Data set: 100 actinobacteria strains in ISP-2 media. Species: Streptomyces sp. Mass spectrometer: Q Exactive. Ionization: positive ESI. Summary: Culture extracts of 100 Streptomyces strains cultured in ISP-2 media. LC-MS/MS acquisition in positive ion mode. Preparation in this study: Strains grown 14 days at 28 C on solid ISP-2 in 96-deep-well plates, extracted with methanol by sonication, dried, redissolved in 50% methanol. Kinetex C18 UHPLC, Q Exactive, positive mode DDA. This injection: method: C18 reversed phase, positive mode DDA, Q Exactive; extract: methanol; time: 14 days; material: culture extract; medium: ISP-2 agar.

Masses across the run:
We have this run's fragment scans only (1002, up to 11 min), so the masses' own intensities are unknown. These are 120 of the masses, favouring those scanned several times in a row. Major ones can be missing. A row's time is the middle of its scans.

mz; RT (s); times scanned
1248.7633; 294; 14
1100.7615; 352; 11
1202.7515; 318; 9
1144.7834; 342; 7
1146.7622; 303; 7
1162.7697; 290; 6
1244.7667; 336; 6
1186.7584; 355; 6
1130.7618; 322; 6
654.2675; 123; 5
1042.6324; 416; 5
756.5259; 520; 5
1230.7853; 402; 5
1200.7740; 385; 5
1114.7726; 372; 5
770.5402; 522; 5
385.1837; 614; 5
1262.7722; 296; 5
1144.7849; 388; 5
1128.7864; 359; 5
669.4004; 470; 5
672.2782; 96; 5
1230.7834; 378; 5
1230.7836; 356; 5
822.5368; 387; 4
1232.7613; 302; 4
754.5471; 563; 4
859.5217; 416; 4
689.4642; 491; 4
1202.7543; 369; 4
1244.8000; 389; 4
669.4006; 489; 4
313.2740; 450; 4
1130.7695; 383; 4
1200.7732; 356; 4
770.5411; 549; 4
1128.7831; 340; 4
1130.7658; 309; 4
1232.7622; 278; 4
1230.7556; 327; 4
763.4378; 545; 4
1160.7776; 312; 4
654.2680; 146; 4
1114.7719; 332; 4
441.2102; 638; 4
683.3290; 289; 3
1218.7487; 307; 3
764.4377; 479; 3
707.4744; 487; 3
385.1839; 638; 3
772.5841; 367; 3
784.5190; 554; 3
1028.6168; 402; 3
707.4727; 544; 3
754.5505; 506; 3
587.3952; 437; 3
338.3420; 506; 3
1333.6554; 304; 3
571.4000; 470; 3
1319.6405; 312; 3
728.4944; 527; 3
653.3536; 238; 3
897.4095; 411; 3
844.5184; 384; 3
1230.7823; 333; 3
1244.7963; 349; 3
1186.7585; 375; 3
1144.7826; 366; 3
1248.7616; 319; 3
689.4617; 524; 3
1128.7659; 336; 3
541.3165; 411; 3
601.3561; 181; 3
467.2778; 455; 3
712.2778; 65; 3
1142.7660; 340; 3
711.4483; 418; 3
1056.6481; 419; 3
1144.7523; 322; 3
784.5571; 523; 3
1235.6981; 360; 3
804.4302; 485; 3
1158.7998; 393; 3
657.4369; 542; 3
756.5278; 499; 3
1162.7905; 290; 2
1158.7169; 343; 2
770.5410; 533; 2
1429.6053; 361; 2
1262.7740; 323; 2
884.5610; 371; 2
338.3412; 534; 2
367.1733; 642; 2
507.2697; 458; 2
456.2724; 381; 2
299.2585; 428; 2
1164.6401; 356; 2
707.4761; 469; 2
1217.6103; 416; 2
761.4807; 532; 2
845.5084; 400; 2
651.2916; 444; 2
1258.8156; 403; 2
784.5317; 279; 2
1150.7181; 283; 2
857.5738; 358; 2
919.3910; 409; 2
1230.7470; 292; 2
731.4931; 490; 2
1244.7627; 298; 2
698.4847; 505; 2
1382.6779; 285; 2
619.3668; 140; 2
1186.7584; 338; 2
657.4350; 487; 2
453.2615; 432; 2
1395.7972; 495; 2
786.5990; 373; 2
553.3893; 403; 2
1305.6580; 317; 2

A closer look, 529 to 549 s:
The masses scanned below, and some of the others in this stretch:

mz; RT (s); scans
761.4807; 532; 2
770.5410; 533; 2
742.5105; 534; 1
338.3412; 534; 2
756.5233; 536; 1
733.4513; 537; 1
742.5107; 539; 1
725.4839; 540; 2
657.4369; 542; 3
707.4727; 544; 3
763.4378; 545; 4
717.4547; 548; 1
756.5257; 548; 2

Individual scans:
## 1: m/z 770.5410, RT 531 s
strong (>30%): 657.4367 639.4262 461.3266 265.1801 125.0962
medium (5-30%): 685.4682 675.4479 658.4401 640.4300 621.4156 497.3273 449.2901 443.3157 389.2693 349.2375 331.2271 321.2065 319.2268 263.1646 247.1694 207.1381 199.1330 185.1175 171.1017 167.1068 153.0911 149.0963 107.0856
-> C42H76NO11+; most likely C42H72O11 as [M+NH4]+. No structure assigned.
Peak assignments: 685.4682: C41H65O8+; 675.4479: C39H63O9+; 657.4367: C39H61O8+; 639.4262: C39H59O7+; 461.3266: C28H45O5+; 449.2901: C26H41O6+; 389.2693: C24H37O4+; 349.2375: C21H33O4+; 331.2271: C21H31O3+; 321.2065: C19H29O4+; 319.2268: C20H31O3+; 265.1801: C16H25O3+; 263.1646: C16H23O3+; 247.1694: C16H23O2+; 207.1381: C13H19O2+; 199.1330: C11H19O3+; 185.1175: C10H17O3+; 171.1017: C9H15O3+; 167.1068: C10H15O2+; 153.0911: C9H13O2+; 149.0963: C10H13O+; 125.0962: C8H13O+; 107.0856: C8H11+

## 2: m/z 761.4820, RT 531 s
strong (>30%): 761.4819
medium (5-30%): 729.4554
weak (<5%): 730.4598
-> Tentative composition C41H70NaO11+.
Peak assignments: 761.4819: C41H70NaO11+ precursor; 729.4554: C40H66NaO10+

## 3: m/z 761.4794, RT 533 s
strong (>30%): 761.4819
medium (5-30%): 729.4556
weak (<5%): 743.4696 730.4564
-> C41H70NaO11+; most likely C41H70O11 as [M+Na]+. No structure assigned.
Peak assignments: 761.4819: C41H70NaO11+ precursor; 743.4696: C41H68NaO10+; 729.4556: C40H66NaO10+
Structure candidates for C41H70O11 [M+Na]+, most likely first: 0.06 COC1CC(CC2CCC(C)C(C(C)C(=O)O)O2)OC2(OC(C)(C3CCC(C)(C4OC(C5OC(CO)(OC)C(C)CC5C)CC4C)O3)CC2C)C1C; 0.04 COC1CC(CC(O)CCC(C)C=C(C)C(=O)O)OC2(OC(C)(C3CCC(C)(C4OC(C5OC(OC)(OC)C(C)CC5C)CC4C)O3)CC2C)C1C; 0.03 COC(=O)C(C)C1OC(CC2CC(OC)C(C)C3(O2)OC(C)(C2CCC(C)(C4OC(C5OC(O)(CO)C(C)CC5C)CC4C)O2)CC3C)CCC1C (in silico); 0.87 not listed

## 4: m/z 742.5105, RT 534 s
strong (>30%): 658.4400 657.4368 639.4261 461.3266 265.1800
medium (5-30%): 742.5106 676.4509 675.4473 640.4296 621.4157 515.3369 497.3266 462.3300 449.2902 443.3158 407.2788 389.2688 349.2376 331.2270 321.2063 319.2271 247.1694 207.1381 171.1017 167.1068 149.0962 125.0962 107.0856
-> [M+NH4]+ of C40H68O11; best candidate, uncertain: Nigericin, COC1CC(CC2CCC(C)C(C(C)C(=O)O)O2)OC2(OC(C)(C3CCC(C)(C4OC(C5OC(O)(CO)C(C)CC5C)CC4C)O3)CC2C)C1C.
Peak assignments: 742.5106: C40H72NO11+ precursor; 675.4473: C39H63O9+; 657.4368: C39H61O8+; 639.4261: C39H59O7+; 461.3266: C28H45O5+; 449.2902: C26H41O6+; 407.2788: C24H39O5+; 389.2688: C24H37O4+; 349.2376: C21H33O4+; 331.2270: C21H31O3+; 321.2063: C19H29O4+; 319.2271: C20H31O3+; 265.1800: C16H25O3+; 247.1694: C16H23O2+; 207.1381: C13H19O2+; 171.1017: C9H15O3+; 167.1068: C10H15O2+; 149.0962: C10H13O+; 125.0962: C8H13O+; 107.0856: C8H11+
Structure candidates for C40H68O11 [M+NH4]+, most likely first: 0.54 Nigericin, COC1CC(CC2CCC(C)C(C(C)C(=O)O)O2)OC2(OC(C)(C3CCC(C)(C4OC(C5OC(O)(CO)C(C)CC5C)CC4C)O3)CC2C)C1C; 0.14 Abierixin, COC1CC(CC(O)CCC(C)C=C(C)C(=O)O)OC2(OC(C)(C3CCC(C)(C4OC(C5OC(O)(CO)C(C)CC5C)CC4C)O3)CC2C)C1C; 0.32 not listed

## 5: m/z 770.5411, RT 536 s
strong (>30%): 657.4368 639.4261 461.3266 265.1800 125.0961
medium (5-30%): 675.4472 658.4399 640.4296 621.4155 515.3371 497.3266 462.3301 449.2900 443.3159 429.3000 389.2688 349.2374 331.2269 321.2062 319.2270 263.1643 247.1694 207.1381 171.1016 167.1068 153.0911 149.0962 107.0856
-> C42H76NO11+; most likely C42H72O11 as [M+NH4]+. No structure assigned.
Peak assignments: 675.4472: C39H63O9+; 657.4368: C39H61O8+; 639.4261: C39H59O7+; 461.3266: C28H45O5+; 449.2900: C26H41O6+; 389.2688: C24H37O4+; 349.2374: C21H33O4+; 331.2269: C21H31O3+; 321.2062: C19H29O4+; 319.2270: C20H31O3+; 265.1800: C16H25O3+; 263.1643: C16H23O3+; 247.1694: C16H23O2+; 207.1381: C13H19O2+; 171.1016: C9H15O3+; 167.1068: C10H15O2+; 153.0911: C9H13O2+; 149.0962: C10H13O+; 125.0961: C8H13O+; 107.0856: C8H11+

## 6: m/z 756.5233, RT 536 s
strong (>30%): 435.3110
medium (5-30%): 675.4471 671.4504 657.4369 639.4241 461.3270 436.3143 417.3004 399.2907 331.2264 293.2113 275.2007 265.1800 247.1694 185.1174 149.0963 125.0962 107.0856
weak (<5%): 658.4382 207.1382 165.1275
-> Elutes with scan 3, and the two masses fit one molecule, C41H70O11, as [M+Na]+ there and [M+NH4]+ here. That would make the ion C41H74NO11+.
Peak assignments: 675.4471: C39H63O9+; 671.4504: C40H63O8+; 657.4369: C39H61O8+; 639.4241: C39H59O7+; 461.3270: C28H45O5+; 435.3110: C26H43O5+; 417.3004: C26H41O4+; 399.2907: C26H39O3+; 331.2264: C21H31O3+; 293.2113: C18H29O3+; 275.2007: C18H27O2+; 265.1800: C16H25O3+; 247.1694: C16H23O2+; 207.1382: C13H19O2+; 185.1174: C10H17O3+; 165.1275: C11H17O+; 149.0963: C10H13O+; 125.0962: C8H13O+; 107.0856: C8H11+

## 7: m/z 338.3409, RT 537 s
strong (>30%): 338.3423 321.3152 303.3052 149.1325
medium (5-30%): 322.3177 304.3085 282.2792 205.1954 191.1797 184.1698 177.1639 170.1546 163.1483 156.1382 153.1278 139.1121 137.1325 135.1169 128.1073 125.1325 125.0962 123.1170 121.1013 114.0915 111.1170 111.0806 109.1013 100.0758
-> [M+H]+ of C22H43NO. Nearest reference: FA 22:1 amide; the fit is partial. Belongs to fatty acid amide.
Peak assignments: 338.3423: C22H44NO+ precursor; 321.3152: C22H41O+; 303.3052: C22H39+; 282.2792: C18H36NO+; 184.1698: C11H22NO+; 177.1639: C13H21+; 170.1546: C10H20NO+; 163.1483: C12H19+; 156.1382: C9H18NO+; 153.1278: C10H17O+; 149.1325: C11H17+; 139.1121: C9H15O+; 137.1325: C10H17+; 135.1169: C10H15+; 128.1073: C7H14NO+; 125.1325: C9H17+; 123.1170: C9H15+; 121.1013: C9H13+; 114.0915: C6H12NO+; 111.1170: C8H15+; 109.1013: C8H13+

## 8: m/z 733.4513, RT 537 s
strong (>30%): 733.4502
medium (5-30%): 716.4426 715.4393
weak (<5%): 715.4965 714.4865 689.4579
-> C39H66NaO11+; most likely C39H66O11 as [M+Na]+. No structure assigned. This ion alone may not settle the call.
Peak assignments: 733.4502: C39H66NaO11+ precursor; 715.4393: C39H64NaO10+; 689.4579: C38H66NaO9+

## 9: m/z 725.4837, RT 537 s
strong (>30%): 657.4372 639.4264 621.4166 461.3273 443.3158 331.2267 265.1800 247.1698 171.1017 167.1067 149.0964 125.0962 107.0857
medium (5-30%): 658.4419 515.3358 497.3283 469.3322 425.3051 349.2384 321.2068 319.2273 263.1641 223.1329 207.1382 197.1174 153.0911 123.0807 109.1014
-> [M+H]+ of C40H68O11; a weak lead is Nigericin, COC1CC(CC2CCC(C)C(C(C)C(=O)O)O2)OC2(OC(C)(C3CCC(C)(C4OC(C5OC(O)(CO)C(C)CC5C)CC4C)O3)CC2C)C1C or something close to it.
Peak assignments: 657.4372: C39H61O8+; 639.4264: C39H59O7+; 621.4166: C39H57O6+; 461.3273: C28H45O5+; 443.3158: C28H43O4+; 349.2384: C21H33O4+; 331.2267: C21H31O3+; 321.2068: C19H29O4+; 319.2273: C20H31O3+; 265.1800: C16H25O3+; 263.1641: C16H23O3+; 247.1698: C16H23O2+; 223.1329: C13H19O3+; 207.1382: C13H19O2+; 197.1174: C11H17O3+; 171.1017: C9H15O3+; 167.1067: C10H15O2+; 153.0911: C9H13O2+; 149.0964: C10H13O+; 125.0962: C8H13O+; 123.0807: C8H11O+; 109.1014: C8H13+; 107.0857: C8H11+
Structure candidates for C40H68O11 [M+H]+, most likely first: 0.12 Nigericin, COC1CC(CC2CCC(C)C(C(C)C(=O)O)O2)OC2(OC(C)(C3CCC(C)(C4OC(C5OC(O)(CO)C(C)CC5C)CC4C)O3)CC2C)C1C; 0.12 Abierixin, COC1CC(CC(O)CCC(C)C=C(C)C(=O)O)OC2(OC(C)(C3CCC(C)(C4OC(C5OC(O)(CO)C(C)CC5C)CC4C)O3)CC2C)C1C; 0.04 CC1CC(C)C(O)(CO)OC1C1CC(C)C(C2(C)CCC(C3(C)CC(C)C4(OC(CC5CCC(C)C(C(C)C(=O)O)O5)CC(CO)C4C)O3)O2)O1; 0.72 not listed

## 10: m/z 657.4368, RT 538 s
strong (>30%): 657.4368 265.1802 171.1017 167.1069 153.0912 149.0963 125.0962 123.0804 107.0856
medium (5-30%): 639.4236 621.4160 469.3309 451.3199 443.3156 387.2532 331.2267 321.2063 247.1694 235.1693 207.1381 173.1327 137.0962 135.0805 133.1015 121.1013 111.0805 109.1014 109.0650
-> C39H61O8+; most likely C39H60O8 as [M+H]+. No structure assigned.
Peak assignments: 657.4368: C39H61O8+ precursor; 639.4236: C39H59O7+; 621.4160: C39H57O6+; 469.3309: C30H45O4+; 451.3199: C30H43O3+; 443.3156: C28H43O4+; 387.2532: C24H35O4+; 331.2267: C21H31O3+; 321.2063: C19H29O4+; 265.1802: C16H25O3+; 247.1694: C16H23O2+; 235.1693: C15H23O2+; 207.1381: C13H19O2+; 173.1327: C13H17+; 171.1017: C9H15O3+; 167.1069: C10H15O2+; 153.0912: C9H13O2+; 149.0963: C10H13O+; 137.0962: C9H13O+; 135.0805: C9H11O+; 133.1015: C10H13+; 125.0962: C8H13O+; 123.0804: C8H11O+; 121.1013: C9H13+; 111.0805: C7H11O+; 109.1014: C8H13+; 109.0650: C7H9O+; 107.0856: C8H11+
Structure candidates for C39H60O8 [M+H]+, most likely first: 0.23 C=CC=CCCC1OC2CCC3(C)OC4C(O)CC5(C)OC(CCC=C(C)C(C)=CC=O)C(C)CC5OC4CC3OC2CCC1(C)O; 0.07 C=CC=CCCC1CC(C)(O)CC2OC3CC4OC5CC(C)C(CCC=C(C)C(C)=CC=O)OC5(C)CC(O)C4OC3(C)CCC2O1; 0.70 not listed

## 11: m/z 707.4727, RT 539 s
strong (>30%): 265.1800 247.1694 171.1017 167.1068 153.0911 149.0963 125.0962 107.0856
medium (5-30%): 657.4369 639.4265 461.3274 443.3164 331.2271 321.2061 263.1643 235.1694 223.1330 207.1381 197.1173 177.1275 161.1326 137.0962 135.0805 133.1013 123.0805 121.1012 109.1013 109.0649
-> Elutes with scan 9, and the two masses fit one molecule, C40H68O11, as [M+H]+ there and [M+H-H2O]+ here. That would make the ion C40H67O10+.
Peak assignments: 657.4369: C39H61O8+; 639.4265: C39H59O7+; 461.3274: C28H45O5+; 443.3164: C28H43O4+; 331.2271: C21H31O3+; 321.2061: C19H29O4+; 265.1800: C16H25O3+; 263.1643: C16H23O3+; 247.1694: C16H23O2+; 235.1694: C15H23O2+; 223.1330: C13H19O3+; 207.1381: C13H19O2+; 197.1173: C11H17O3+; 177.1275: C12H17O+; 171.1017: C9H15O3+; 167.1068: C10H15O2+; 161.1326: C12H17+; 153.0911: C9H13O2+; 149.0963: C10H13O+; 137.0962: C9H13O+; 135.0805: C9H11O+; 133.1013: C10H13+; 125.0962: C8H13O+; 123.0805: C8H11O+; 121.1012: C9H13+; 109.1013: C8H13+; 109.0649: C7H9O+; 107.0856: C8H11+
Structure candidates, most likely first: 0.20 Nigericin, COC1CC(CC2CCC(C)C(C(C)C(=O)O)O2)OC2(OC(C)(C3CCC(C)(C4OC(C5OC(O)(CO)C(C)CC5C)CC4C)O3)CC2C)C1C as [M+H-H2O]+; 0.12 COC1CC(CC2CCC(C)C(C(C)C(=O)O)O2)OC2(OC(C)(C3CCC(C)(C4OC(C5OC(C=O)C(C)CC5C)CC4C)O3)CC2C)C1C as [M+H]+; 0.06 Abierixin, COC1CC(CC(O)CCC(C)C=C(C)C(=O)O)OC2(OC(C)(C3CCC(C)(C4OC(C5OC(O)(CO)C(C)CC5C)CC4C)O3)CC2C)C1C as [M+H-H2O]+; 0.62 not listed

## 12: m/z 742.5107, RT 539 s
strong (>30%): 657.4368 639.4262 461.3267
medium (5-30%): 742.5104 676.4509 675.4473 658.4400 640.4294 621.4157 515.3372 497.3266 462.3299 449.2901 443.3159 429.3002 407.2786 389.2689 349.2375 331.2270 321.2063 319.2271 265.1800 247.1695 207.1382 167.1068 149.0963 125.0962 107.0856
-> [M+NH4]+ of C40H68O11; best candidate, uncertain: Nigericin, COC1CC(CC2CCC(C)C(C(C)C(=O)O)O2)OC2(OC(C)(C3CCC(C)(C4OC(C5OC(O)(CO)C(C)CC5C)CC4C)O3)CC2C)C1C.
Peak assignments: 742.5104: C40H72NO11+ precursor; 675.4473: C39H63O9+; 657.4368: C39H61O8+; 639.4262: C39H59O7+; 461.3267: C28H45O5+; 449.2901: C26H41O6+; 407.2786: C24H39O5+; 389.2689: C24H37O4+; 349.2375: C21H33O4+; 331.2270: C21H31O3+; 321.2063: C19H29O4+; 319.2271: C20H31O3+; 265.1800: C16H25O3+; 247.1695: C16H23O2+; 207.1382: C13H19O2+; 167.1068: C10H15O2+; 149.0963: C10H13O+; 125.0962: C8H13O+; 107.0856: C8H11+
Structure candidates for C40H68O11 [M+NH4]+, most likely first: 0.54 Nigericin, COC1CC(CC2CCC(C)C(C(C)C(=O)O)O2)OC2(OC(C)(C3CCC(C)(C4OC(C5OC(O)(CO)C(C)CC5C)CC4C)O3)CC2C)C1C; 0.14 Abierixin, COC1CC(CC(O)CCC(C)C=C(C)C(=O)O)OC2(OC(C)(C3CCC(C)(C4OC(C5OC(O)(CO)C(C)CC5C)CC4C)O3)CC2C)C1C; 0.32 not listed

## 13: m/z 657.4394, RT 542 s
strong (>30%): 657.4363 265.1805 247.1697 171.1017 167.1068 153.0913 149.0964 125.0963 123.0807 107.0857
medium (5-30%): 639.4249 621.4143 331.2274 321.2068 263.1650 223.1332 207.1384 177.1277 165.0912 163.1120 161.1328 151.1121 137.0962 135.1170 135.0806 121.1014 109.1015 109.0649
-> C39H61O8+; most likely C39H60O8 as [M+H]+. No structure assigned.
Peak assignments: 657.4363: C39H61O8+ precursor; 639.4249: C39H59O7+; 621.4143: C39H57O6+; 331.2274: C21H31O3+; 321.2068: C19H29O4+; 265.1805: C16H25O3+; 263.1650: C16H23O3+; 247.1697: C16H23O2+; 223.1332: C13H19O3+; 207.1384: C13H19O2+; 177.1277: C12H17O+; 171.1017: C9H15O3+; 167.1068: C10H15O2+; 165.0912: C10H13O2+; 163.1120: C11H15O+; 161.1328: C12H17+; 153.0913: C9H13O2+; 151.1121: C10H15O+; 149.0964: C10H13O+; 137.0962: C9H13O+; 135.1170: C10H15+; 135.0806: C9H11O+; 125.0963: C8H13O+; 123.0807: C8H11O+; 121.1014: C9H13+; 109.1015: C8H13+; 109.0649: C7H9O+; 107.0857: C8H11+
Structure candidates for C39H60O8 [M+H]+, most likely first: 0.23 C=CC=CCCC1OC2CCC3(C)OC4C(O)CC5(C)OC(CCC=C(C)C(C)=CC=O)C(C)CC5OC4CC3OC2CCC1(C)O; 0.07 C=CC=CCCC1CC(C)(O)CC2OC3CC4OC5CC(C)C(CCC=C(C)C(C)=CC=O)OC5(C)CC(O)C4OC3(C)CCC2O1; 0.70 not listed

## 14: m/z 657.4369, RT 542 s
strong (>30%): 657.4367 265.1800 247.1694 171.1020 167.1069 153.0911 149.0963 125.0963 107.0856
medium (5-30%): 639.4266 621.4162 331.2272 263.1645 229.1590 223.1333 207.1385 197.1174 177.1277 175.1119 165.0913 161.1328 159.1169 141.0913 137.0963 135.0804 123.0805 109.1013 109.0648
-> C39H61O8+; most likely C39H60O8 as [M+H]+. No structure assigned.
Peak assignments: 657.4367: C39H61O8+ precursor; 639.4266: C39H59O7+; 621.4162: C39H57O6+; 331.2272: C21H31O3+; 265.1800: C16H25O3+; 263.1645: C16H23O3+; 247.1694: C16H23O2+; 229.1590: C16H21O+; 223.1333: C13H19O3+; 207.1385: C13H19O2+; 197.1174: C11H17O3+; 177.1277: C12H17O+; 175.1119: C12H15O+; 171.1020: C9H15O3+; 167.1069: C10H15O2+; 165.0913: C10H13O2+; 161.1328: C12H17+; 159.1169: C12H15+; 153.0911: C9H13O2+; 149.0963: C10H13O+; 141.0913: C8H13O2+; 137.0963: C9H13O+; 135.0804: C9H11O+; 125.0963: C8H13O+; 123.0805: C8H11O+; 109.1013: C8H13+; 109.0648: C7H9O+; 107.0856: C8H11+
Structure candidates for C39H60O8 [M+H]+, most likely first: 0.23 C=CC=CCCC1OC2CCC3(C)OC4C(O)CC5(C)OC(CCC=C(C)C(C)=CC=O)C(C)CC5OC4CC3OC2CCC1(C)O; 0.07 C=CC=CCCC1CC(C)(O)CC2OC3CC4OC5CC(C)C(CCC=C(C)C(C)=CC=O)OC5(C)CC(O)C4OC3(C)CCC2O1; 0.70 not listed

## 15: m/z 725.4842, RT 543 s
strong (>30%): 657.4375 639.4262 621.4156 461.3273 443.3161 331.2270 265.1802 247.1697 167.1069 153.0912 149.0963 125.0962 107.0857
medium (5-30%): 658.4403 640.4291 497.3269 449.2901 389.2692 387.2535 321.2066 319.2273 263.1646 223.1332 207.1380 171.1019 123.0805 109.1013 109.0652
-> [M+H]+ of C40H68O11; a weak lead is Nigericin, COC1CC(CC2CCC(C)C(C(C)C(=O)O)O2)OC2(OC(C)(C3CCC(C)(C4OC(C5OC(O)(CO)C(C)CC5C)CC4C)O3)CC2C)C1C or something close to it.
Peak assignments: 657.4375: C39H61O8+; 639.4262: C39H59O7+; 621.4156: C39H57O6+; 461.3273: C28H45O5+; 449.2901: C26H41O6+; 443.3161: C28H43O4+; 389.2692: C24H37O4+; 387.2535: C24H35O4+; 331.2270: C21H31O3+; 321.2066: C19H29O4+; 319.2273: C20H31O3+; 265.1802: C16H25O3+; 263.1646: C16H23O3+; 247.1697: C16H23O2+; 223.1332: C13H19O3+; 207.1380: C13H19O2+; 171.1019: C9H15O3+; 167.1069: C10H15O2+; 153.0912: C9H13O2+; 149.0963: C10H13O+; 125.0962: C8H13O+; 123.0805: C8H11O+; 109.1013: C8H13+; 109.0652: C7H9O+; 107.0857: C8H11+
Structure candidates for C40H68O11 [M+H]+, most likely first: 0.12 Nigericin, COC1CC(CC2CCC(C)C(C(C)C(=O)O)O2)OC2(OC(C)(C3CCC(C)(C4OC(C5OC(O)(CO)C(C)CC5C)CC4C)O3)CC2C)C1C; 0.12 Abierixin, COC1CC(CC(O)CCC(C)C=C(C)C(=O)O)OC2(OC(C)(C3CCC(C)(C4OC(C5OC(O)(CO)C(C)CC5C)CC4C)O3)CC2C)C1C; 0.04 CC1CC(C)C(O)(CO)OC1C1CC(C)C(C2(C)CCC(C3(C)CC(C)C4(OC(CC5CCC(C)C(C(C)C(=O)O)O5)CC(CO)C4C)O3)O2)O1; 0.72 not listed

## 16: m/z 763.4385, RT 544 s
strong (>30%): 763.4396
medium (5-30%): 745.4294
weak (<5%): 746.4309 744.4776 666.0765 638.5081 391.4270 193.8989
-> Ion formula C43H64NaO10+; adduct and structure open. This scan alone may not settle the call.
Peak assignments: 763.4396: C43H64NaO10+ precursor; 745.4294: C43H62NaO9+

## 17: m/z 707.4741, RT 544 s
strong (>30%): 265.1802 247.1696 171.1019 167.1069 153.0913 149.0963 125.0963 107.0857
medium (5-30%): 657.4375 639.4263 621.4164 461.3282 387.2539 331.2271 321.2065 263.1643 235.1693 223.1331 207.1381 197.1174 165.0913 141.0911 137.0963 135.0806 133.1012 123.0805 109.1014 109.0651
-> Comes out with scan 9, and the two masses fit one molecule, C40H68O11, as [M+H]+ there and [M+H-H2O]+ here. That would make the ion C40H67O10+.
Peak assignments: 657.4375: C39H61O8+; 639.4263: C39H59O7+; 621.4164: C39H57O6+; 461.3282: C28H45O5+; 387.2539: C24H35O4+; 331.2271: C21H31O3+; 321.2065: C19H29O4+; 265.1802: C16H25O3+; 263.1643: C16H23O3+; 247.1696: C16H23O2+; 235.1693: C15H23O2+; 223.1331: C13H19O3+; 207.1381: C13H19O2+; 197.1174: C11H17O3+; 171.1019: C9H15O3+; 167.1069: C10H15O2+; 165.0913: C10H13O2+; 153.0913: C9H13O2+; 149.0963: C10H13O+; 141.0911: C8H13O2+; 137.0963: C9H13O+; 135.0806: C9H11O+; 133.1012: C10H13+; 125.0963: C8H13O+; 123.0805: C8H11O+; 109.1014: C8H13+; 109.0651: C7H9O+; 107.0857: C8H11+
Structure candidates, most likely first: 0.20 Nigericin, COC1CC(CC2CCC(C)C(C(C)C(=O)O)O2)OC2(OC(C)(C3CCC(C)(C4OC(C5OC(O)(CO)C(C)CC5C)CC4C)O3)CC2C)C1C as [M+H-H2O]+; 0.12 COC1CC(CC2CCC(C)C(C(C)C(=O)O)O2)OC2(OC(C)(C3CCC(C)(C4OC(C5OC(C=O)C(C)CC5C)CC4C)O3)CC2C)C1C as [M+H]+; 0.06 Abierixin, COC1CC(CC(O)CCC(C)C=C(C)C(=O)O)OC2(OC(C)(C3CCC(C)(C4OC(C5OC(O)(CO)C(C)CC5C)CC4C)O3)CC2C)C1C as [M+H-H2O]+; 0.62 not listed

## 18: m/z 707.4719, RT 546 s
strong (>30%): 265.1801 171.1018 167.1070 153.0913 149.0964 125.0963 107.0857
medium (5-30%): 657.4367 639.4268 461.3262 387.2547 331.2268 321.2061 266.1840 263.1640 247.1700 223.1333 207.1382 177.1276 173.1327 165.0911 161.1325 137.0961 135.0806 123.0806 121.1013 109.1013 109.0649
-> Appears at about the same time as scan 9, and the two masses fit one molecule, C40H68O11, as [M+H]+ there and [M+H-H2O]+ here. The ion is then C40H67O10+.
Peak assignments: 657.4367: C39H61O8+; 639.4268: C39H59O7+; 461.3262: C28H45O5+; 387.2547: C24H35O4+; 331.2268: C21H31O3+; 321.2061: C19H29O4+; 265.1801: C16H25O3+; 263.1640: C16H23O3+; 247.1700: C16H23O2+; 223.1333: C13H19O3+; 207.1382: C13H19O2+; 177.1276: C12H17O+; 173.1327: C13H17+; 171.1018: C9H15O3+; 167.1070: C10H15O2+; 165.0911: C10H13O2+; 161.1325: C12H17+; 153.0913: C9H13O2+; 149.0964: C10H13O+; 137.0961: C9H13O+; 135.0806: C9H11O+; 125.0963: C8H13O+; 123.0806: C8H11O+; 121.1013: C9H13+; 109.1013: C8H13+; 109.0649: C7H9O+; 107.0857: C8H11+
Structure candidates, most likely first: 0.20 Nigericin, COC1CC(CC2CCC(C)C(C(C)C(=O)O)O2)OC2(OC(C)(C3CCC(C)(C4OC(C5OC(O)(CO)C(C)CC5C)CC4C)O3)CC2C)C1C as [M+H-H2O]+; 0.12 COC1CC(CC2CCC(C)C(C(C)C(=O)O)O2)OC2(OC(C)(C3CCC(C)(C4OC(C5OC(C=O)C(C)CC5C)CC4C)O3)CC2C)C1C as [M+H]+; 0.06 Abierixin, COC1CC(CC(O)CCC(C)C=C(C)C(=O)O)OC2(OC(C)(C3CCC(C)(C4OC(C5OC(O)(CO)C(C)CC5C)CC4C)O3)CC2C)C1C as [M+H-H2O]+; 0.62 not listed

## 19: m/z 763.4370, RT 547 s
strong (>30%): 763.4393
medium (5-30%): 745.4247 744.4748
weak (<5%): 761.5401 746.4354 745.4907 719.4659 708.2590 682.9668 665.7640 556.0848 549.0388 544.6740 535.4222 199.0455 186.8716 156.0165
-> Tentative composition C43H64NaO10+. This scan alone may not settle the call.

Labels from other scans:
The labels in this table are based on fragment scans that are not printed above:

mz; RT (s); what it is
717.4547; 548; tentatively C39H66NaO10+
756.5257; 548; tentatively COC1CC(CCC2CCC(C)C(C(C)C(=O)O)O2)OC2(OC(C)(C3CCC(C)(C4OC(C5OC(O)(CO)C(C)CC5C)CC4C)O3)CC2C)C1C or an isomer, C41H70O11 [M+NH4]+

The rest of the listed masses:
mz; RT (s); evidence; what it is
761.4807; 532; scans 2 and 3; probably C41H70O11 [M+Na]+
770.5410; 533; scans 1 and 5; probably C42H72O11 [M+NH4]+
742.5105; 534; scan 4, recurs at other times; tentatively Nigericin, C40H68O11 [M+NH4]+ (perhaps background, or a peak's tail)
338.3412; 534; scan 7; tentatively FA 22:1 amide or an isomer, C22H43NO [M+H]+, usually a lab contaminant
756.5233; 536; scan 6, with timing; probably [M+NH4]+ of the molecule that gives 761.4807 (C41H70O11)
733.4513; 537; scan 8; probably C39H66O11 [M+Na]+
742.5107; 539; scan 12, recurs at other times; tentatively Nigericin, C40H68O11 [M+NH4]+ (perhaps background, or a peak's tail)
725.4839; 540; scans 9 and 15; tentatively Nigericin or an isomer, C40H68O11 [M+H]+
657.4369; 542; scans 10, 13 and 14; probably C39H60O8 [M+H]+
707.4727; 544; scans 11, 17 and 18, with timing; probably [M+H-H2O]+ of the molecule that gives 725.4839 (tentatively Nigericin or an isomer)
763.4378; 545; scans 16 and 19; probably C43H64NaO10+

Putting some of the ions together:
- At 532 s, 2 masses probably come from one molecule, C41H70O11: 761.4807 [M+Na]+ and 756.5233 [M+NH4]+.
- At 540 s, 2 masses probably come from one molecule, tentatively Nigericin or an isomer (C40H68O11): 725.4839 [M+H]+ and 707.4727 [M+H-H2O]+.